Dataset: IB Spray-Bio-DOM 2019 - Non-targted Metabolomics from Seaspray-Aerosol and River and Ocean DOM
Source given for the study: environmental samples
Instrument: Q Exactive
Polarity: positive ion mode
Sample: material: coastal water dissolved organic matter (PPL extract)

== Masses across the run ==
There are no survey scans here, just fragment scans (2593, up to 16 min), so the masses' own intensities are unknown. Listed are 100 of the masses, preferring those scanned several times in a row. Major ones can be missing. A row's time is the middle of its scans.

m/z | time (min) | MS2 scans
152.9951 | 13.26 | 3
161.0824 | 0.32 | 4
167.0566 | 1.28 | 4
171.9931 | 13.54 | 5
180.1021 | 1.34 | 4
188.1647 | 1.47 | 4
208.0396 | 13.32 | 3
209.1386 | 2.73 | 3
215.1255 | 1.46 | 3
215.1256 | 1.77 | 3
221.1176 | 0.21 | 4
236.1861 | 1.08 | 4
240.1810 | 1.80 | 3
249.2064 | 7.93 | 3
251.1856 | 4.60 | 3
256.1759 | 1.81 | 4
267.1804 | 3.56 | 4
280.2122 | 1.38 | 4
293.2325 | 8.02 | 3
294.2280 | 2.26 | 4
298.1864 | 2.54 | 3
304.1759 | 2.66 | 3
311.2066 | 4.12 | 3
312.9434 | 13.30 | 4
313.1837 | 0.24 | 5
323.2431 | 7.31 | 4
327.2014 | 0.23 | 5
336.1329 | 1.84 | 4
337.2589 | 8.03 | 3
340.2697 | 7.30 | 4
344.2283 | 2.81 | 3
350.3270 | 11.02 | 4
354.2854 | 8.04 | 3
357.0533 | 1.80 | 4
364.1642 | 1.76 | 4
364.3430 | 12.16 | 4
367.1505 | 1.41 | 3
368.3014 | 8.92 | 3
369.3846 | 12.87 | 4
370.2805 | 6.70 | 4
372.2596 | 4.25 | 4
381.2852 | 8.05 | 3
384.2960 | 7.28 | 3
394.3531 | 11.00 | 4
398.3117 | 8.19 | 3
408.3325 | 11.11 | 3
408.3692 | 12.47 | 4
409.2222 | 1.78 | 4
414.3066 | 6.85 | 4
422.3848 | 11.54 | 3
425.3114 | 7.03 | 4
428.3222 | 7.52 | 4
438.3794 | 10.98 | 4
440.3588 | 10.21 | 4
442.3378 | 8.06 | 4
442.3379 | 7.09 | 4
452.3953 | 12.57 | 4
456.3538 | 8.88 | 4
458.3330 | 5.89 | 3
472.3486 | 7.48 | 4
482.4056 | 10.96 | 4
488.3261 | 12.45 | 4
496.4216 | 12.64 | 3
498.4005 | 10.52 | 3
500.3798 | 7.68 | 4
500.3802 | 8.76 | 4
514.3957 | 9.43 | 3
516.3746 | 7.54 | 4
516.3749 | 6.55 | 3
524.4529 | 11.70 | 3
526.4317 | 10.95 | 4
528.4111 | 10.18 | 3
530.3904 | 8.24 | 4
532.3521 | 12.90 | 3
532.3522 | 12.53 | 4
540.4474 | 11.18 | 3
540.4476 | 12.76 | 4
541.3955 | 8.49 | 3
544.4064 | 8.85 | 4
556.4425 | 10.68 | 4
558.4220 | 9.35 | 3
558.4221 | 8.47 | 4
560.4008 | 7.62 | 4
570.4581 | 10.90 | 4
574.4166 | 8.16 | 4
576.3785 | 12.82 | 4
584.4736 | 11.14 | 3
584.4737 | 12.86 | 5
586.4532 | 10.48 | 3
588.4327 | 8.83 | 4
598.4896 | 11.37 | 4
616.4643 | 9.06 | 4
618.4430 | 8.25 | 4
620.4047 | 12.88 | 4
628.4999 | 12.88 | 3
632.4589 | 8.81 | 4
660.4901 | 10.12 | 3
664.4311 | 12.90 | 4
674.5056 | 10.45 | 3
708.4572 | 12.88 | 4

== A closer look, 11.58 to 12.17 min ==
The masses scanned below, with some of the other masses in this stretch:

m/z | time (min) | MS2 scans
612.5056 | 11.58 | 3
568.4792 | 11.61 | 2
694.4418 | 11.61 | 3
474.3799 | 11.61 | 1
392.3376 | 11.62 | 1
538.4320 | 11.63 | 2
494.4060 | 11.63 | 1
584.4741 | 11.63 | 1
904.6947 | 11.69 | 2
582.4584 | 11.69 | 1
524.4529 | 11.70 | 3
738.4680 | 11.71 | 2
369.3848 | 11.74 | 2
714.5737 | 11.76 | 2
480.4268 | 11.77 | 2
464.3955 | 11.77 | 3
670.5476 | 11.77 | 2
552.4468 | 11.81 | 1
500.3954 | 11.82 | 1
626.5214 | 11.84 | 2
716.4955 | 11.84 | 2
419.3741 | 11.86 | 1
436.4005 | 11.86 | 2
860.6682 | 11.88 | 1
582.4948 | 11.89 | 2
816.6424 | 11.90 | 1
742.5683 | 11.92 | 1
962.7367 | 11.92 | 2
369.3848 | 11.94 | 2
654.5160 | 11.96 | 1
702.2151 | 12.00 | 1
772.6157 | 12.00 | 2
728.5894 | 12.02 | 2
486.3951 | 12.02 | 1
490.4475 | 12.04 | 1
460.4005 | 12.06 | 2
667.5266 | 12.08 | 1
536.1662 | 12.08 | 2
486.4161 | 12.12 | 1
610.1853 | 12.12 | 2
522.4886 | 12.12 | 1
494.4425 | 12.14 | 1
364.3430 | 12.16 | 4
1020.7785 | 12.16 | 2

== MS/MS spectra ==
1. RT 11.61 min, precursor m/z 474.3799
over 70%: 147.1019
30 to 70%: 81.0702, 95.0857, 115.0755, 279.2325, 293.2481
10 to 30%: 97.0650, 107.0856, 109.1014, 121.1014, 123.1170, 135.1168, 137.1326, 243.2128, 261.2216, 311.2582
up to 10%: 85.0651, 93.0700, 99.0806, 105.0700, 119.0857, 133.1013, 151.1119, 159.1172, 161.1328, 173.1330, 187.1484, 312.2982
Tentative composition C26H52NO6+. Possibly formed in the source. (p = 0.53).
Peak formulas, by exact mass:
311.2582 C19H35O3+
187.1484 C14H19+
173.1330 C13H17+
161.1328 C12H17+
159.1172 C12H15+
151.1119 C10H15O+
147.1019 C7H15O3+
137.1326 C10H17+
135.1168 C10H15+
123.1170 C9H15+
121.1014 C9H13+
119.0857 C9H11+
115.0755 C6H11O2+
109.1014 C8H13+
107.0856 C8H11+
105.0700 C8H9+
99.0806 C6H11O+
97.0650 C6H9O+
95.0857 C7H11+
93.0700 C7H9+
85.0651 C5H9O+
81.0702 C6H9+

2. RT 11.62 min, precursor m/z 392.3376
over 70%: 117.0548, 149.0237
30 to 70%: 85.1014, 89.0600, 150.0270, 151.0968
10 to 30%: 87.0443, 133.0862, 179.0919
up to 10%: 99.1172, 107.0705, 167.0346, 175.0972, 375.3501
C21H46NO5+; most likely C21H42O5 as [M+NH4]+. No structure assigned. A better scan would help confirm this. (p = 0.81).
Peak formulas, by exact mass:
179.0919 C7H15O5+
175.0972 C8H15O4+
151.0968 C6H15O4+
117.0548 C5H9O3+
107.0705 C4H11O3+
99.1172 C7H15+
87.0443 C4H7O2+
85.1014 C6H13+
Candidates for C21H42O5 [M+NH4]+, with the chance of each:
CCCCCCCCCCCCCCOCCOCCOCC(=O)OC (in silico): 0.14
none of these: 0.86

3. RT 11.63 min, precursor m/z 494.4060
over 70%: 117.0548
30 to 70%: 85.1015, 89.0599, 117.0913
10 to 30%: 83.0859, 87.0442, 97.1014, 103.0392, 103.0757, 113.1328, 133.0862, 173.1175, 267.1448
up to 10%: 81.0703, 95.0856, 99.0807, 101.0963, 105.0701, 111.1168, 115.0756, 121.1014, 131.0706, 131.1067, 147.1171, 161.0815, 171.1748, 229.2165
C26H56NO7+; most likely C26H52O7 as [M+NH4]+. No structure assigned. A better scan would help confirm this. (p = 0.92).
Peak formulas, by exact mass:
267.1448 C11H23O7+
229.2165 C14H29O2+
173.1175 C9H17O3+
171.1748 C11H23O+
161.0815 C7H13O4+
147.1171 C11H15+
131.1067 C7H15O2+
131.0706 C6H11O3+
121.1014 C9H13+
117.0913 C6H13O2+
117.0548 C5H9O3+
115.0756 C6H11O2+
113.1328 C8H17+
111.1168 C8H15+
105.0701 C8H9+
103.0757 C5H11O2+
103.0392 C4H7O3+
101.0963 C6H13O+
99.0807 C6H11O+
97.1014 C7H13+
95.0856 C7H11+
87.0442 C4H7O2+
85.1015 C6H13+
83.0859 C6H11+
81.0703 C6H9+

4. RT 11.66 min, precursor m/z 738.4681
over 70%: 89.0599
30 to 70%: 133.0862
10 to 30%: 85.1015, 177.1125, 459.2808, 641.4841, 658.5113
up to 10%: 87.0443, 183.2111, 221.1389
[M+NH4]+ of C33H68O14S; a weak lead is CCCCCCCCCCCCCOCCOCCOCCOCCOCCOCCOCCOCCOCCOCCOS(=O)(=O)O or something close to it. (p = 0.51).
Peak formulas, by exact mass:
641.4841 C33H69O11+
459.2808 C20H43O11+
221.1389 C10H21O5+
183.2111 C13H27+
177.1125 C8H17O4+
89.0599 C4H9O2+
87.0443 C4H7O2+
85.1015 C6H13+
Candidates for C33H68O14S [M+NH4]+, with the chance of each:
CCCCCCCCCCCCCOCCOCCOCCOCCOCCOCCOCCOCCOCCOCCOS(=O)(=O)O: 0.34
none of these: 0.66

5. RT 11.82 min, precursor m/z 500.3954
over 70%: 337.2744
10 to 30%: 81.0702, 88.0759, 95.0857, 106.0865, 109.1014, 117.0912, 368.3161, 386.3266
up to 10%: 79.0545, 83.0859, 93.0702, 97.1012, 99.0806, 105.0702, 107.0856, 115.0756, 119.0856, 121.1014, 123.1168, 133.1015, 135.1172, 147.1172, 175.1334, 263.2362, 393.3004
Tentative composition C28H54NO6+. (p = 0.53).
Peak formulas, by exact mass:
386.3266 C22H44NO4+
368.3161 C22H42NO3+
337.2744 C21H37O3+
175.1334 C9H19O3+
147.1172 C11H15+
135.1172 C10H15+
123.1168 C9H15+
121.1014 C9H13+
119.0856 C9H11+
117.0912 C6H13O2+
115.0756 C6H11O2+
109.1014 C8H13+
107.0856 C8H11+
106.0865 C4H12NO2+
105.0702 C8H9+
99.0806 C6H11O+
97.1012 C7H13+
95.0857 C7H11+
93.0702 C7H9+
88.0759 C4H10NO+
83.0859 C6H11+
81.0702 C6H9+
79.0545 C6H7+

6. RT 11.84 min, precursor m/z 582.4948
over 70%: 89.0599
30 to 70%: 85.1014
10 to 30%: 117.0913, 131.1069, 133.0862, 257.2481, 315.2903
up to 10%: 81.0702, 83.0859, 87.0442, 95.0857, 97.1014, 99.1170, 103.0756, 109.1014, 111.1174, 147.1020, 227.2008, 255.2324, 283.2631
[M+NH4]+ of C31H64O8; a weak lead is CCCCCCCCCCCCCCOCC(C)OCC(C)OCC(C)OCCOCCOCCOCCO or something close to it. (p = 0.51). Likely class: Organooxygen compounds.
Peak formulas, by exact mass:
315.2903 C19H39O3+
283.2631 C18H35O2+
257.2481 C16H33O2+
255.2324 C16H31O2+
227.2008 C14H27O2+
147.1020 C7H15O3+
131.1069 C7H15O2+
117.0913 C6H13O2+
111.1174 C8H15+
109.1014 C8H13+
103.0756 C5H11O2+
99.1170 C7H15+
97.1014 C7H13+
95.0857 C7H11+
87.0442 C4H7O2+
85.1014 C6H13+
83.0859 C6H11+
81.0702 C6H9+

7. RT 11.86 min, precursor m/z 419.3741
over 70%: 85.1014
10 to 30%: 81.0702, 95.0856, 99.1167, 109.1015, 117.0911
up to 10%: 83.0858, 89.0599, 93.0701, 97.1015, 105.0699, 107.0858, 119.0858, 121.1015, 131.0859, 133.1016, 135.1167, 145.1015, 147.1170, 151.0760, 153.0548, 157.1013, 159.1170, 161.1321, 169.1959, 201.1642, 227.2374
Candidate ion formulas, none certain: C24H51O5+ 0.72. If right, neutral C24H50O5, [M+H]+. Under C24H51O5+: assigned product ions: 227.2374 C15H31O+, 201.1642 C15H21+, 169.1959 C12H25+, 161.1321 C12H17+, 159.1170 C12H15+, 147.1170 C11H15+, 145.1015 C11H13+, 135.1167 C10H15+, 131.0859 C10H11+, 121.1015 C9H13+, 119.0858 C9H11+, 117.0911 C6H13O2+, 109.1015 C8H13+, 107.0858 C8H11+, 105.0699 C8H9+, 99.1167 C7H15+, 97.1015 C7H13+, 95.0856 C7H11+, 93.0701 C7H9+, 85.1014 C6H13+, 83.0858 C6H11+, 81.0702 C6H9+.

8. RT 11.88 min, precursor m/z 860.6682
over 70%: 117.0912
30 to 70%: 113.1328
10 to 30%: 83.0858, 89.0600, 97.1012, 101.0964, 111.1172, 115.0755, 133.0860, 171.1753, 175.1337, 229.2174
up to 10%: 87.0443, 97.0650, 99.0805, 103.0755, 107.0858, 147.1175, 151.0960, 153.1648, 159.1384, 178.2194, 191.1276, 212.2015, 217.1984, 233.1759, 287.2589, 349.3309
Small ions: 159.1384 C9H19O2+, 117.0912 C6H13O2+, 115.0755 C6H11O2+, 113.1328 C8H17+, 111.1172 C8H15+, 107.0858 C8H11+, 103.0755 C5H11O2+, 101.0964 C6H13O+, 99.0805 C6H11O+, 97.1012 C7H13+, 89.0600 C4H9O2+, 87.0443 C4H7O2+, 83.0858 C6H11+. Possible markers: 89.0600 (polyethylene glycol unit).

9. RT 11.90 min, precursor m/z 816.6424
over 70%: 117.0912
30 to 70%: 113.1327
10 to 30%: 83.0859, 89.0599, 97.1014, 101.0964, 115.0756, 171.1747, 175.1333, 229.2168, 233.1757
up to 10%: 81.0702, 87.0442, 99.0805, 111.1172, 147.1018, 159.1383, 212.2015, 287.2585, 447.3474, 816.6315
C42H90NO13+; most likely C42H86O13 as [M+NH4]+. No structure assigned. (p = 0.79). Likely class: Organooxygen compounds.
Peak formulas, by exact mass:
447.3474 C28H47O4+
287.2585 C17H35O3+
233.1757 C12H25O4+
229.2168 C14H29O2+
212.2015 C13H26NO+
175.1333 C9H19O3+
171.1747 C11H23O+
159.1383 C9H19O2+
147.1018 C7H15O3+
117.0912 C6H13O2+
115.0756 C6H11O2+
113.1327 C8H17+
111.1172 C8H15+
101.0964 C6H13O+
99.0805 C6H11O+
97.1014 C7H13+
89.0599 C4H9O2+
87.0442 C4H7O2+
83.0859 C6H11+
81.0702 C6H9+
Candidates for C42H86O13 [M+NH4]+, with the chance of each:
CCCCCCCCOCC(C)OCC(C)OCC(C)OCC(C)OCC(C)OCC(C)OCC(C)OCC(C)OCC(C)OCC(C)OCCOCCO (in silico): 0.10
none of these: 0.90

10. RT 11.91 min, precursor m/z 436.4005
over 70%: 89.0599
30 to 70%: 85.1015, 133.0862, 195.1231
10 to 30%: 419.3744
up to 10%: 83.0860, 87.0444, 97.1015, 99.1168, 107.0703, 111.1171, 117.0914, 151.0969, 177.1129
Likely 2-[2-[2-(2-hexadecoxyethoxy)ethoxy]ethoxy]ethanol, CCCCCCCCCCCCCCCCOCCOCCOCCOCCO or a close isomer (C24H50O5, [M+NH4]+). (p = 0.72). Likely class: Organooxygen compounds.
Peak formulas, by exact mass:
419.3744 C24H51O5+
195.1231 C8H19O5+
151.0969 C6H15O4+
117.0914 C6H13O2+
111.1171 C8H15+
107.0703 C4H11O3+
99.1168 C7H15+
97.1015 C7H13+
87.0444 C4H7O2+
85.1015 C6H13+
83.0860 C6H11+

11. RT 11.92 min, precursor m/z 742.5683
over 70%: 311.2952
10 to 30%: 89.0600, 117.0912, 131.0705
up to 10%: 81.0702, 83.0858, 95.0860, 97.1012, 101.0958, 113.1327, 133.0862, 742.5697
Small ions: 131.0705 C6H11O3+, 117.0912 C6H13O2+, 113.1327 C8H17+, 101.0958 C6H13O+, 97.1012 C7H13+, 95.0860 C7H11+, 89.0600 C4H9O2+, 83.0858 C6H11+. Candidate ion formulas, none certain: C38H80NO12+ 0.31.

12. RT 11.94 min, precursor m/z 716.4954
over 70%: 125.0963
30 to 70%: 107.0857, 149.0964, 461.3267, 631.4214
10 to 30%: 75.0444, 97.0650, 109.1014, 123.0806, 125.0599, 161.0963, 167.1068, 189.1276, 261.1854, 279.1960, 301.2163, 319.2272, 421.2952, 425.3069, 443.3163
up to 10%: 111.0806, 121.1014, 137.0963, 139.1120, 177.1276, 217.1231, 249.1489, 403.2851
[M+NH4]+ of C38H66O11; a weak lead is CCC1(C2OC(C3OC(CO)(OC)C(C)CC3C)CC2C)CCC(C2(C)CCC3(CC(O)C(C)C(C(C)C(OC)C(C)C(=O)OC)O3)O2)O1 or something close to it. (p = 0.52). Likely class: Fatty Acyls.
Peak formulas, by exact mass:
631.4214 C37H59O8+
421.2952 C25H41O5+
319.2272 C20H31O3+
301.2163 C20H29O2+
279.1960 C17H27O3+
261.1854 C17H25O2+
249.1489 C15H21O3+
217.1231 C14H17O2+
189.1276 C13H17O+
177.1276 C12H17O+
167.1068 C10H15O2+
161.0963 C11H13O+
149.0964 C10H13O+
139.1120 C9H15O+
137.0963 C9H13O+
125.0963 C8H13O+
125.0599 C7H9O2+
123.0806 C8H11O+
121.1014 C9H13+
111.0806 C7H11O+
109.1014 C8H13+
107.0857 C8H11+
97.0650 C6H9O+
75.0444 C3H7O2+
Candidates for C38H66O11 [M+NH4]+, with the chance of each:
CCC1(C2OC(C3OC(CO)(OC)C(C)CC3C)CC2C)CCC(C2(C)CCC3(CC(O)C(C)C(C(C)C(OC)C(C)C(=O)OC)O3)O2)O1: 0.12
CCOC(=O)C(C)C(OC)C(C)C1OC2(CCC(C)(C3CCC(CC)(C4OC(C5OC(O)(CO)C(C)CC5C)CC4C)O3)O2)CC(O)C1C (in silico): 0.03
none of these: 0.85

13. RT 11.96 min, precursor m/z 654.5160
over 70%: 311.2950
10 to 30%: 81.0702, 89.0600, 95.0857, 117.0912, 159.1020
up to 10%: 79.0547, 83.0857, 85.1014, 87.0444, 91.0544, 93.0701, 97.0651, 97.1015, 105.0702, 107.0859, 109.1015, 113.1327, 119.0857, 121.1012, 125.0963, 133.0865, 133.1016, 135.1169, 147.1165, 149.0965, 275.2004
C34H72NO10+; most likely C34H68O10 as [M+NH4]+. No structure assigned. (p = 0.94).
Peak formulas, by exact mass:
311.2950 C20H39O2+
275.2004 C18H27O2+
159.1020 C8H15O3+
149.0965 C10H13O+
147.1165 C11H15+
135.1169 C10H15+
125.0963 C8H13O+
121.1012 C9H13+
119.0857 C9H11+
117.0912 C6H13O2+
113.1327 C8H17+
109.1015 C8H13+
107.0859 C8H11+
105.0702 C8H9+
97.1015 C7H13+
97.0651 C6H9O+
95.0857 C7H11+
93.0701 C7H9+
91.0544 C7H7+
87.0444 C4H7O2+
85.1014 C6H13+
83.0857 C6H11+
81.0702 C6H9+
79.0547 C6H7+
Candidates for C34H68O10 [M+NH4]+, with the chance of each:
CCCCCCCCCCCCCCCCCC(=O)OCCOCCOCCOCCOCCOCCOCCOCCO: 0.49
none of these: 0.51

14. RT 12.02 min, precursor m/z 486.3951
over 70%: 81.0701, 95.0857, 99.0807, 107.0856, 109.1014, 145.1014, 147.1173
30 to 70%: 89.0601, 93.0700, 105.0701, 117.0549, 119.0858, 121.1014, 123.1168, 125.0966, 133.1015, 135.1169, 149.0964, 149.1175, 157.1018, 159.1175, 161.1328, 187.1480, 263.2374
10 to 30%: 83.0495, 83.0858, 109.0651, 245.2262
The ion is C31H52NO3+. (p = 0.97). Likely class: Prenol lipids.
Peak formulas, by exact mass:
263.2374 C18H31O+
245.2262 C18H29+
187.1480 C14H19+
161.1328 C12H17+
159.1175 C12H15+
157.1018 C12H13+
149.1175 C7H17O3+
149.0964 C10H13O+
147.1173 C11H15+
145.1014 C11H13+
135.1169 C10H15+
125.0966 C8H13O+
123.1168 C9H15+
121.1014 C9H13+
119.0858 C9H11+
117.0549 C5H9O3+
109.1014 C8H13+
109.0651 C7H9O+
107.0856 C8H11+
105.0701 C8H9+
99.0807 C6H11O+
95.0857 C7H11+
93.0700 C7H9+
83.0858 C6H11+
83.0495 C5H7O+
81.0701 C6H9+

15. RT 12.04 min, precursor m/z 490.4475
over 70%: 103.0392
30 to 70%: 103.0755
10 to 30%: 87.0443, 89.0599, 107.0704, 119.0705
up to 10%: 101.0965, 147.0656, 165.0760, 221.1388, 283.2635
C28H60NO5+; most likely C28H56O5 as [M+NH4]+. No structure assigned. (p = 0.96). Likely class: Carboxylic acids and derivatives.
Peak formulas, by exact mass:
165.0760 C6H13O5+
147.0656 C6H11O4+
119.0705 C5H11O3+
107.0704 C4H11O3+
103.0755 C5H11O2+
103.0392 C4H7O3+
101.0965 C6H13O+
87.0443 C4H7O2+

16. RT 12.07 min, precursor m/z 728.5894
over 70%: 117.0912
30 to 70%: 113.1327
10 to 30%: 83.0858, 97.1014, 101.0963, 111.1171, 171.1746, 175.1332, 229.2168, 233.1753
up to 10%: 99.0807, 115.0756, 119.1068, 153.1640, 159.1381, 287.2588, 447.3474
C38H82NO11+; most likely C38H78O11 as [M+NH4]+. No structure assigned. (p = 0.95). Likely class: Organooxygen compounds.
Peak formulas, by exact mass:
287.2588 C17H35O3+
233.1753 C12H25O4+
229.2168 C14H29O2+
175.1332 C9H19O3+
171.1746 C11H23O+
159.1381 C9H19O2+
153.1640 C11H21+
119.1068 C6H15O2+
117.0912 C6H13O2+
115.0756 C6H11O2+
113.1327 C8H17+
111.1171 C8H15+
101.0963 C6H13O+
99.0807 C6H11O+
97.1014 C7H13+
83.0858 C6H11+
Candidates for C38H78O11 [M+NH4]+, with the chance of each:
CCCCCCCCOC(C)COC(C)COC(C)COC(C)COC(C)COC(C)COC(C)COC(C)COC(C)COC(C)CO: 0.15
CCCCCCCCOCC(C)OCC(C)OCC(C)OCC(C)OCC(C)OCC(C)OCC(C)OCC(C)OCC(C)OCC(C)O (in silico): 0.12
none of these: 0.73

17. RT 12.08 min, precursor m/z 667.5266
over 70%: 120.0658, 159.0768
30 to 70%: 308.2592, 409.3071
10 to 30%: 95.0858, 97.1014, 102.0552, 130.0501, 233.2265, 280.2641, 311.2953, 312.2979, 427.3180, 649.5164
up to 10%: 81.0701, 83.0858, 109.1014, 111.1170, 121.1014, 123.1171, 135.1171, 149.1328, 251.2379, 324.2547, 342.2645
C38H71N2O7+; most likely C38H70N2O7 as [M+H]+. No structure assigned. (p = 0.99). Likely class: Carboxylic acids and derivatives.
Peak formulas, by exact mass:
649.5164 C38H69N2O6+
427.3180 C23H43N2O5+
409.3071 C23H41N2O4+
342.2645 C19H36NO4+
324.2547 C19H34NO3+
311.2953 C20H39O2+
308.2592 C19H34NO2+
280.2641 C18H34NO+
251.2379 C17H31O+
233.2265 C17H29+
159.0768 C6H11N2O3+
149.1328 C11H17+
135.1171 C10H15+
130.0501 C5H8NO3+
123.1171 C9H15+
121.1014 C9H13+
120.0658 C4H10NO3+
111.1170 C8H15+
109.1014 C8H13+
102.0552 C4H8NO2+
97.1014 C7H13+
95.0858 C7H11+
83.0858 C6H11+
81.0701 C6H9+

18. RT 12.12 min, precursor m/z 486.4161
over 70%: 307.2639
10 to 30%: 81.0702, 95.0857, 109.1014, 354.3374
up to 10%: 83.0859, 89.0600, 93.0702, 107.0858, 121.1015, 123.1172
Tentative composition C28H56NO5+. This spectrum alone may not be enough to confirm it. Some main peaks are unassigned, so the spectrum may be mixed.

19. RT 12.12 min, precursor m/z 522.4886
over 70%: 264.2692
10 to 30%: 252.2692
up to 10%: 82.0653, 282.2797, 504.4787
Lipid: Cer 18:1;O2/15:1 (C33H63NO3, [M+H]+). Double-bond positions are not determined.
Peak formulas, by exact mass:
504.4787 C33H62NO2+
282.2797 C18H36NO+
264.2692 C18H34N+
252.2692 C17H34N+
82.0653 C5H8N+

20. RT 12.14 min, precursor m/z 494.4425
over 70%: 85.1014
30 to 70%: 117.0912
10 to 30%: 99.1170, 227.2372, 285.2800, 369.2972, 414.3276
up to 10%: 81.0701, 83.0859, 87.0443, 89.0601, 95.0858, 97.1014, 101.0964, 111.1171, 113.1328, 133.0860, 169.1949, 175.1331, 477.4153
C27H60NO6+; most likely C27H56O6 as [M+NH4]+. No structure assigned. (p = 0.96). Likely class: Organooxygen compounds.
Peak formulas, by exact mass:
477.4153 C27H57O6+
227.2372 C15H31O+
175.1331 C9H19O3+
169.1949 C12H25+
117.0912 C6H13O2+
113.1328 C8H17+
111.1171 C8H15+
101.0964 C6H13O+
99.1170 C7H15+
97.1014 C7H13+
95.0858 C7H11+
87.0443 C4H7O2+
85.1014 C6H13+
83.0859 C6H11+
81.0701 C6H9+
Candidates for C27H56O6 [M+NH4]+, with the chance of each:
CCCCCCCCCCCCOCC(C)OCC(C)OCC(C)OCC(C)OCC(C)O (in silico): 0.20
CCCCCCCCCCCCOC(C)COC(C)COC(C)COC(C)COC(C)CO: 0.07
none of these: 0.73

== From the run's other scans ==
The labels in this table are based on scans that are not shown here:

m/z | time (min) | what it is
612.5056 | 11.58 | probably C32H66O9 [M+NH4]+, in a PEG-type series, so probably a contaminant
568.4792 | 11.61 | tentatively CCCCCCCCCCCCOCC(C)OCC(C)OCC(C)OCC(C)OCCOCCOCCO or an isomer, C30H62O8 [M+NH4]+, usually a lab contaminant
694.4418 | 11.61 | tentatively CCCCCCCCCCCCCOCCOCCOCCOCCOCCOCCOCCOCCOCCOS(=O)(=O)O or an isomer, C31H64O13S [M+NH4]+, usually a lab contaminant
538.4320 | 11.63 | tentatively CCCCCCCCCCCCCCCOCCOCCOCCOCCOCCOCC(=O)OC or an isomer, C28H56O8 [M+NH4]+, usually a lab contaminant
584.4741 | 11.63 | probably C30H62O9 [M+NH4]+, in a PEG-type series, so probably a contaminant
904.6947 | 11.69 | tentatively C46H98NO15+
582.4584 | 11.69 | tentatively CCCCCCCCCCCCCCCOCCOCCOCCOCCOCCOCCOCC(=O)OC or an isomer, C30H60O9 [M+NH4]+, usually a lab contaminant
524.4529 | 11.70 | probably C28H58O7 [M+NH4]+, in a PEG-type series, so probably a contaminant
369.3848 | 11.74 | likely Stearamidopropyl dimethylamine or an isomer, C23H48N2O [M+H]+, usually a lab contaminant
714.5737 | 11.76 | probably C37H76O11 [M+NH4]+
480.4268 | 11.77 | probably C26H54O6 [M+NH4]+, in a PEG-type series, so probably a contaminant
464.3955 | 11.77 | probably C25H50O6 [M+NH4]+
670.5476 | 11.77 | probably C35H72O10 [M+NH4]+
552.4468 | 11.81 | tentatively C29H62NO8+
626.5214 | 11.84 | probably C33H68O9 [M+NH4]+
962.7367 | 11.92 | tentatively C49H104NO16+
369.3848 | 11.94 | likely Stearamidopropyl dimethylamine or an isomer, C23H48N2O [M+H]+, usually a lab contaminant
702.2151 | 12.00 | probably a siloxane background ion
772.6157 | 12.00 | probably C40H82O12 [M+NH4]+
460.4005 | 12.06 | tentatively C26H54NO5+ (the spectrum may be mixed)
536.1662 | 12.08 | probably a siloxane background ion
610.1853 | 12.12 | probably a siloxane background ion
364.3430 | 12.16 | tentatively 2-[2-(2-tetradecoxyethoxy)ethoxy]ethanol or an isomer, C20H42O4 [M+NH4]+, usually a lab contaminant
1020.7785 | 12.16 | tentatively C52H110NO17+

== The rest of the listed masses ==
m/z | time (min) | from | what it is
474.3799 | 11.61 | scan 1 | tentatively C26H52NO6+
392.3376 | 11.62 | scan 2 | probably C21H42O5 [M+NH4]+, in a PEG-type series, so probably a contaminant
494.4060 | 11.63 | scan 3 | probably C26H52O7 [M+NH4]+, in a PEG-type series, so probably a contaminant
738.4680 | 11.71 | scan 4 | tentatively CCCCCCCCCCCCCOCCOCCOCCOCCOCCOCCOCCOCCOCCOCCOS(=O)(=O)O or an isomer, C33H68O14S [M+NH4]+, usually a lab contaminant
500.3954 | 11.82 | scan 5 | tentatively C28H54NO6+
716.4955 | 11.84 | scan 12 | tentatively CCC1(C2OC(C3OC(CO)(OC)C(C)CC3C)CC2C)CCC(C2(C)CCC3(CC(O)C(C)C(C(C)C(OC)C(C)C(=O)OC)O3)O2)O1 or an isomer, C38H66O11 [M+NH4]+
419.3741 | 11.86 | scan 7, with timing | probably [M+H]+ of the molecule that gives 436.4005 (C24H50O5), usually a lab contaminant
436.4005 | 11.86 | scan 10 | likely 2-[2-[2-(2-hexadecoxyethoxy)ethoxy]ethoxy]ethanol or an isomer, C24H50O5 [M+NH4]+, usually a lab contaminant
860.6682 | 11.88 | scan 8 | unassigned
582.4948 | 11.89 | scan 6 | tentatively CCCCCCCCCCCCCCOCC(C)OCC(C)OCC(C)OCCOCCOCCOCCO or an isomer, C31H64O8 [M+NH4]+, usually a lab contaminant
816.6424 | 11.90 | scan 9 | probably C42H86O13 [M+NH4]+
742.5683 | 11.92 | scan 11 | unassigned
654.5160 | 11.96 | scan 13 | probably C34H68O10 [M+NH4]+
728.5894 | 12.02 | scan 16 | probably C38H78O11 [M+NH4]+
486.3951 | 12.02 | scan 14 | C31H52NO3+
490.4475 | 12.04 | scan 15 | probably C28H56O5 [M+NH4]+
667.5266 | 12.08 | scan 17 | probably C38H70N2O7 [M+H]+
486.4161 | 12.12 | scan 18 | tentatively C28H56NO5+ (the spectrum may be mixed)
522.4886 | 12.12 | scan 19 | Cer 18:1;O2/15:1, C33H63NO3 [M+H]+
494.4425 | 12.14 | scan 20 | probably C27H56O6 [M+NH4]+

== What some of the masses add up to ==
- At 11.86 min, 2 masses probably come from one molecule, likely 2-[2-[2-(2-hexadecoxyethoxy)ethoxy]ethoxy]ethanol or an isomer (C24H50O5), usually a lab contaminant: 436.4005 [M+NH4]+ and 419.3741 [M+H]+.